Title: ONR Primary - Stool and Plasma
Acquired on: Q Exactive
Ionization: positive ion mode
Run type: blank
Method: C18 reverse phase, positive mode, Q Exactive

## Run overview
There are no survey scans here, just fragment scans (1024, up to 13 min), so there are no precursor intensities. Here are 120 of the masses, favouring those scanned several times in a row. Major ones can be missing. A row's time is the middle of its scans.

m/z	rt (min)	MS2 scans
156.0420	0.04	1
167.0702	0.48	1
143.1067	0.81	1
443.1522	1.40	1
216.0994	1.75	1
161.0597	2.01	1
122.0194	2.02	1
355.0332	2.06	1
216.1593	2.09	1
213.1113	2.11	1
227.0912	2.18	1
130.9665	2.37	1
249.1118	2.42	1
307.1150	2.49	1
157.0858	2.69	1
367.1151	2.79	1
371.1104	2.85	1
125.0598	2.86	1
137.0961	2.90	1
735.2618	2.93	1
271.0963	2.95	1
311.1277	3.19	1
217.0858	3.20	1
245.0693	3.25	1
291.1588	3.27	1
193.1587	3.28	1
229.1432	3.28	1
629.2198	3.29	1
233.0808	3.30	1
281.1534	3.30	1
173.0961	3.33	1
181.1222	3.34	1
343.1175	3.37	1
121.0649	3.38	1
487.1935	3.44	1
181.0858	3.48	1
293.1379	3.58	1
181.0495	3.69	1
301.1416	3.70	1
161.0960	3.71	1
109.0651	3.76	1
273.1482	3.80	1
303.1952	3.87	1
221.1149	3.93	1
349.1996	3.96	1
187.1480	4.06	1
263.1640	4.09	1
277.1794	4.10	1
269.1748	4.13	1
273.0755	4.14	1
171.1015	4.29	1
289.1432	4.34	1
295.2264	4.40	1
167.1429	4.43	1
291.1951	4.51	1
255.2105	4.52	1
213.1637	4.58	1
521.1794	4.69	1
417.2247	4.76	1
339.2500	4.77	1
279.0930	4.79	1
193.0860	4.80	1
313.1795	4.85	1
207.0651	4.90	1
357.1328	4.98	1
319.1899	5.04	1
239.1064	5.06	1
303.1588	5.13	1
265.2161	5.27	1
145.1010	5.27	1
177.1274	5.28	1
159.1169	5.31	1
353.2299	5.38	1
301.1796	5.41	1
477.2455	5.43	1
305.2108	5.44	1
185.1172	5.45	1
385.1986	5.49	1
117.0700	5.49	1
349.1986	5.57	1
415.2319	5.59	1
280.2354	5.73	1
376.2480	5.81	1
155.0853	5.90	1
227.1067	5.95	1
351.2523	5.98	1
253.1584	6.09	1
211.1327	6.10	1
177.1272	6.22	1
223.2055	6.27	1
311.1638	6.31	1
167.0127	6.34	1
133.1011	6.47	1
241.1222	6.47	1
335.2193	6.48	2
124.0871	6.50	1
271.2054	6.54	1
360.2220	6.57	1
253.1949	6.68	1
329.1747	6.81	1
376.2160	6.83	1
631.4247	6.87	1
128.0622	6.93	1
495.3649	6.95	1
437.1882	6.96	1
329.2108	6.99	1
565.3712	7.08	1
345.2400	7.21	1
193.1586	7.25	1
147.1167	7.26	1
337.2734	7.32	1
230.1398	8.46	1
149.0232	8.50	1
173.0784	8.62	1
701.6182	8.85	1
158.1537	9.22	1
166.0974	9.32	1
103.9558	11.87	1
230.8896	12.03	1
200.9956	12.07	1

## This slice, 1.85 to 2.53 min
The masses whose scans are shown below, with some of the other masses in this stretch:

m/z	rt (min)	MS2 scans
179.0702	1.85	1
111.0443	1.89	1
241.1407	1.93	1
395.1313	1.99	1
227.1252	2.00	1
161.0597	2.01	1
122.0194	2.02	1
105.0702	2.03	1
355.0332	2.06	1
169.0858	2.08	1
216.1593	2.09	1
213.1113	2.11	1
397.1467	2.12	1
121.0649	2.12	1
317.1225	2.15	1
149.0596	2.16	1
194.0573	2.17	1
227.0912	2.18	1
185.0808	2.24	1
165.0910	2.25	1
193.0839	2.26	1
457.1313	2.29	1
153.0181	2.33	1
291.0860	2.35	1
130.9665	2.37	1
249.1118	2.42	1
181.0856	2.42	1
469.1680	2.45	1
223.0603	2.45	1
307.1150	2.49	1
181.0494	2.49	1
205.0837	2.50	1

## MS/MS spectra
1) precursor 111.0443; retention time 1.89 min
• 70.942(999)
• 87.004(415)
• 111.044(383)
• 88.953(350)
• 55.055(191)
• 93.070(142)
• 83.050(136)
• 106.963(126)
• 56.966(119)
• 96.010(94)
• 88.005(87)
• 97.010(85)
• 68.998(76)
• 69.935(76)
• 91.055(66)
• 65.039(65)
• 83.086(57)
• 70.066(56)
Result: Likely formula C6H6O2 ([M+H]+, ion C6H7O2+). Some main peaks are unassigned, so the spectrum may be mixed.

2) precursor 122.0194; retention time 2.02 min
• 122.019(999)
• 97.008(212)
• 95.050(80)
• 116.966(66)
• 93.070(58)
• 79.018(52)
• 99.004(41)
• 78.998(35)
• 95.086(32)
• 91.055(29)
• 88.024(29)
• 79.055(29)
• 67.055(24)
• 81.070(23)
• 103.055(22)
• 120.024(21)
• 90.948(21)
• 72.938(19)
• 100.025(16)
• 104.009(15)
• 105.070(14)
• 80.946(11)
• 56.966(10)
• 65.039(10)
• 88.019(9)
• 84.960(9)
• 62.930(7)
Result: Not annotated.

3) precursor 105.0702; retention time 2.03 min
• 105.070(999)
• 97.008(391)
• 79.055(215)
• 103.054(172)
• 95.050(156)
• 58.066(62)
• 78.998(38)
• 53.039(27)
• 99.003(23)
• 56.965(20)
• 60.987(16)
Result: Ion formula C8H9+; adduct and structure open.

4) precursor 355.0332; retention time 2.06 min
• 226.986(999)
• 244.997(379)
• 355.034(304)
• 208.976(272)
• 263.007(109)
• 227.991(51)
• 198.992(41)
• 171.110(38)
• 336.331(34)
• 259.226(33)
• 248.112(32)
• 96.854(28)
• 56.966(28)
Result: Likely metal adduct ion.

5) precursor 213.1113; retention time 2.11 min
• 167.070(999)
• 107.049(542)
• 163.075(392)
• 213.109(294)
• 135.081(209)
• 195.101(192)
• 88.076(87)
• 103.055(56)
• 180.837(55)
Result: [M+H]+ of C11H16O4; best candidate, uncertain: 4-(3-hydroxypropyl)-2,6-dimethoxyphenol, COc1cc(CCCO)cc(OC)c1O. Class: Phenols.
Peaks: 103.055 = C8H7+; 107.049 = C7H7O+; 135.081 = C9H11O+; 163.075 = C10H11O2+; 167.070 = C9H11O3+; 195.101 = C11H15O3+
Chance of each structure for C11H16O4 [M+H]+: 4-(3-hydroxypropyl)-2,6-dimethoxyphenol, COc1cc(CCCO)cc(OC)c1O, p=68%; something else, p=32%

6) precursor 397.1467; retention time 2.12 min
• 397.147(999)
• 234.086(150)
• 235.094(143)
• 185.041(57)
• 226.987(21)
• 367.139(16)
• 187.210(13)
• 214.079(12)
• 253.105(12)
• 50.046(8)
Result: [M+Na]+ of C17H26O9; a weak lead is Dihydrosyringin, COc1cc(CCCO)cc(OC)c1OC1OC(CO)C(O)C(O)C1O or something close to it. Class: Organooxygen compounds.
Peaks: 234.086 = C11H15NaO4+•; 235.094 = C11H16NaO4+; 253.105 = C11H18NaO5+; 397.147 = precursor

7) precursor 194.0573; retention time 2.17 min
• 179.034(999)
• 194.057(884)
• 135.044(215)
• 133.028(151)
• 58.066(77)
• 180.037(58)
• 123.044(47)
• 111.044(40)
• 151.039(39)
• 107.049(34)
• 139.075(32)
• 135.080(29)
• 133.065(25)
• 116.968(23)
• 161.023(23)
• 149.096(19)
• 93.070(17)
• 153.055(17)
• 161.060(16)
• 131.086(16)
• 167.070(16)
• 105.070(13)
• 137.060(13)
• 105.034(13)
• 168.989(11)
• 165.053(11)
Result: Reads as calcium adduct ion (CaC4H14N2O4+).

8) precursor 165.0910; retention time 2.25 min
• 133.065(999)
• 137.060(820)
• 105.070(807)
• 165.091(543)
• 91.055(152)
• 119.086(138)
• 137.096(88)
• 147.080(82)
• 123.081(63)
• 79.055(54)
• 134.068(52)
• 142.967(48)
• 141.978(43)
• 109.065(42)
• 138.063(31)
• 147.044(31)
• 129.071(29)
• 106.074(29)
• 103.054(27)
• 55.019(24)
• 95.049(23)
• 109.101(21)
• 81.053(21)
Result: Likely Isoeugenol, CC=Cc1ccc(O)c(OC)c1 or a close isomer (C10H12O2, [M+H]+). Class: Phenols.
Peaks: 79.055 = C6H7+; 91.055 = C7H7+; 105.070 = C8H9+; 109.065 = C7H9O+; 119.086 = C9H11+; 123.081 = C8H11O+; 133.065 = C9H9O+; 137.060 = C8H9O2+; 137.096 = C9H13O+; 147.080 = C10H11O+; 165.091 = precursor
Chance of each structure: Isoeugenol, CC=Cc1ccc(O)c(OC)c1 as [M+H]+, p=35%; 4-(1-hydroxypropyl)-2-methoxyphenol, CCC(O)c1ccc(O)c(OC)c1 as [M+H-H2O]+, p=9%; 4-[(2S)-2-hydroxypropyl]-2-methoxyphenol, COc1cc(CC(C)O)ccc1O as [M+H-H2O]+, p=5%; 2-methoxy-5-[(E)-prop-1-enyl]phenol, CC=Cc1ccc(OC)c(O)c1 as [M+H]+, p=3%; something else, p=48%

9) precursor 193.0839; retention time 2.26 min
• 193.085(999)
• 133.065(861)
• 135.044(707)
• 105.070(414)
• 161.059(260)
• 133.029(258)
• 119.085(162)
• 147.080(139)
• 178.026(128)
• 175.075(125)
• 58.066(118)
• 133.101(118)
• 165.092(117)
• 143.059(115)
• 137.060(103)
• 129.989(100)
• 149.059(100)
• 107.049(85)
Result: Losses from the precursor: H2O to 175.075. Small ions: 137.060 C8H9O2+, 133.065 C9H9O+, 119.085 C9H11+, 107.049 C7H7O+.

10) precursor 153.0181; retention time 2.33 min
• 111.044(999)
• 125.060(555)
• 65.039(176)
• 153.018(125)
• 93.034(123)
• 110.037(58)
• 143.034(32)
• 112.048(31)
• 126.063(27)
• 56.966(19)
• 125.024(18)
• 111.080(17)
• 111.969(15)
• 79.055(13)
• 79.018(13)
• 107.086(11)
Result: Tentative composition C7H5O4+. May be an in-source fragment. Some main peaks are unassigned, so the spectrum may be mixed.

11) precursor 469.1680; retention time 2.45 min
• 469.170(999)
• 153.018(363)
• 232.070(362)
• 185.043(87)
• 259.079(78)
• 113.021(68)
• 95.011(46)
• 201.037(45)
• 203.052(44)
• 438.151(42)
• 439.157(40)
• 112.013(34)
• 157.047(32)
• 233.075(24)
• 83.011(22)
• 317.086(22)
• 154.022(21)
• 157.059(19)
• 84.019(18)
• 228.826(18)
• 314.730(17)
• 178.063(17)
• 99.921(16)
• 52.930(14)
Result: [M+Na]+ of C20H30O11; a weak lead is COc1cc(C=CCO)cc(OC)c1OC(CO)COC1OC(CO)C(O)C(O)C1O or something close to it. Class: Organooxygen compounds.
Peaks: 83.011 = C2H4NaO2+; 95.011 = C3H4NaO2+; 113.021 = C3H6NaO3+; 153.018 = C7H5O4+; 157.047 = C5H10NaO4+; 185.043 = C6H10NaO5+; 201.037 = C6H10NaO6+; 203.052 = C6H12NaO6+; 232.070 = C11H13NaO4+•; 259.079 = C9H16NaO7+; 438.151 = C19H27NaO10+•; 469.170 = precursor

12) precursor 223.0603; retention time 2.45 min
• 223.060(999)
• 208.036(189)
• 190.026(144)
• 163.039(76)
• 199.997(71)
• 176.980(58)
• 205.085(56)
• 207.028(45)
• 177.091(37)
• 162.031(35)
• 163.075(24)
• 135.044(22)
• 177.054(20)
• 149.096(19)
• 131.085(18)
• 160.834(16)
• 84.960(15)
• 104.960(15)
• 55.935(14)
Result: [M+H]+ of C11H10O5; a weak lead is Fraxidin, COc1cc2ccc(=O)oc2c(O)c1OC or something close to it. Class: Coumarins and derivatives.
Peaks: 135.044 = C8H7O2+; 162.031 = C9H6O3+•; 163.039 = C9H7O3+; 177.054 = C10H9O3+; 190.026 = C10H6O4+•; 207.028 = C10H7O5+; 208.036 = C10H8O5+•; 223.060 = precursor
Chance of each structure for C11H10O5 [M+H]+: Fraxidin, COc1cc2ccc(=O)oc2c(O)c1OC, p=15%; Isofraxidin, COc1cc2ccc(=O)oc2c(OC)c1O, p=7%; 6-hydroxy-7,8-dimethoxycoumarin, COc1c(O)cc2ccc(=O)oc2c1OC, p=5%; something else, p=73%

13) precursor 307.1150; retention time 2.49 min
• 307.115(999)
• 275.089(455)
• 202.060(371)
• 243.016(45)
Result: Tentative composition C14H20NaO6+.
Peaks: 202.060 = C10H11NaO3+•; 275.089 = C13H16NaO5+; 307.115 = precursor

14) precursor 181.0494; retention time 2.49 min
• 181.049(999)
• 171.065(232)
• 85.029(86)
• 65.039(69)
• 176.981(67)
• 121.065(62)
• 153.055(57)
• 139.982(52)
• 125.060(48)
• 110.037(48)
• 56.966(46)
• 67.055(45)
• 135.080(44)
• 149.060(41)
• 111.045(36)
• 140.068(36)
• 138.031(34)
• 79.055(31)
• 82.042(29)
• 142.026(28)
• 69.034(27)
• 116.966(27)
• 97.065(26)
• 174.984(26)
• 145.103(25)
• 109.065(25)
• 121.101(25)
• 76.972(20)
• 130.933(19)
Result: Ion formula C9H9O4+; adduct and structure open.
Peaks: 65.039 = C5H5+; 67.055 = C5H7+; 69.034 = C4H5O+; 79.055 = C6H7+; 85.029 = C4H5O2+; 97.065 = C6H9O+; 109.065 = C7H9O+; 110.037 = C6H6O2+•; 111.045 = C6H7O2+; 125.060 = C7H9O2+; 138.031 = C7H6O3+•; 142.026 = C6H6O4+•; 153.055 = C8H9O3+; 181.049 = precursor
Chance of each structure for C9H10O5 [M+H-H2O]+: Syringic acid, COc1cc(C(=O)O)cc(OC)c1O, p=26%; COC(=O)c1cc(O)c(O)c(OC)c1, p=3%; something else, p=71%

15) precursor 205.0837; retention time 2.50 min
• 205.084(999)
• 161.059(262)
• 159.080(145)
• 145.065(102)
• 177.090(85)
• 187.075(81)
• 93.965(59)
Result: Tentative composition C10H14NaO3+. Another ion of the same compound would help confirm this.

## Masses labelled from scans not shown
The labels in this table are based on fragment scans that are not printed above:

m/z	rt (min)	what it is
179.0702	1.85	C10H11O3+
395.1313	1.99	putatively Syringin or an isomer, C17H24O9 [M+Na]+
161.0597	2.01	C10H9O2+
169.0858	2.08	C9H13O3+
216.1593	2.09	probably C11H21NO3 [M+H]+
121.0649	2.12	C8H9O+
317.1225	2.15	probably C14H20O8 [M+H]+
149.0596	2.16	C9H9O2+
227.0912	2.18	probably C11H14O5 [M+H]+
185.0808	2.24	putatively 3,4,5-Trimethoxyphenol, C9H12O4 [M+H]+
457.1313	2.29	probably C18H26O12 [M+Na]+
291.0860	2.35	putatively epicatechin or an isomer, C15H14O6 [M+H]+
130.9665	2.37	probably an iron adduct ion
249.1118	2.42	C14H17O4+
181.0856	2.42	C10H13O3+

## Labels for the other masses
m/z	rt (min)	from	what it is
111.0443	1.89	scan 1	probably C6H6O2 [M+H]+ (the spectrum may be mixed)
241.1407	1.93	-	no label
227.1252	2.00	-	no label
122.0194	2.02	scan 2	no label
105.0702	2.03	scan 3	probably C8H9+
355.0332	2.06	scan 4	probably a metal adduct ion
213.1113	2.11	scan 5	tentatively 4-(3-hydroxypropyl)-2,6-dimethoxyphenol, C11H16O4 [M+H]+
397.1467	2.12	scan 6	tentatively Dihydrosyringin or an isomer, C17H26O9 [M+Na]+
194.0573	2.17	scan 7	probably a calcium adduct ion
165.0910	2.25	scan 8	likely Isoeugenol or an isomer, C10H12O2 [M+H]+
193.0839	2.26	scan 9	no label
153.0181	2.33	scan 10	tentatively C7H5O4+ (the spectrum may be mixed)
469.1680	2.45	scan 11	tentatively COc1cc(C=CCO)cc(OC)c1OC(CO)COC1OC(CO)C(O)C(O)C1O or an isomer, C20H30O11 [M+Na]+
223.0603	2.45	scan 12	tentatively Fraxidin or an isomer, C11H10O5 [M+H]+
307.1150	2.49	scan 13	tentatively C14H20NaO6+
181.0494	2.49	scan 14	C9H9O4+
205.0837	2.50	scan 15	tentatively C10H14NaO3+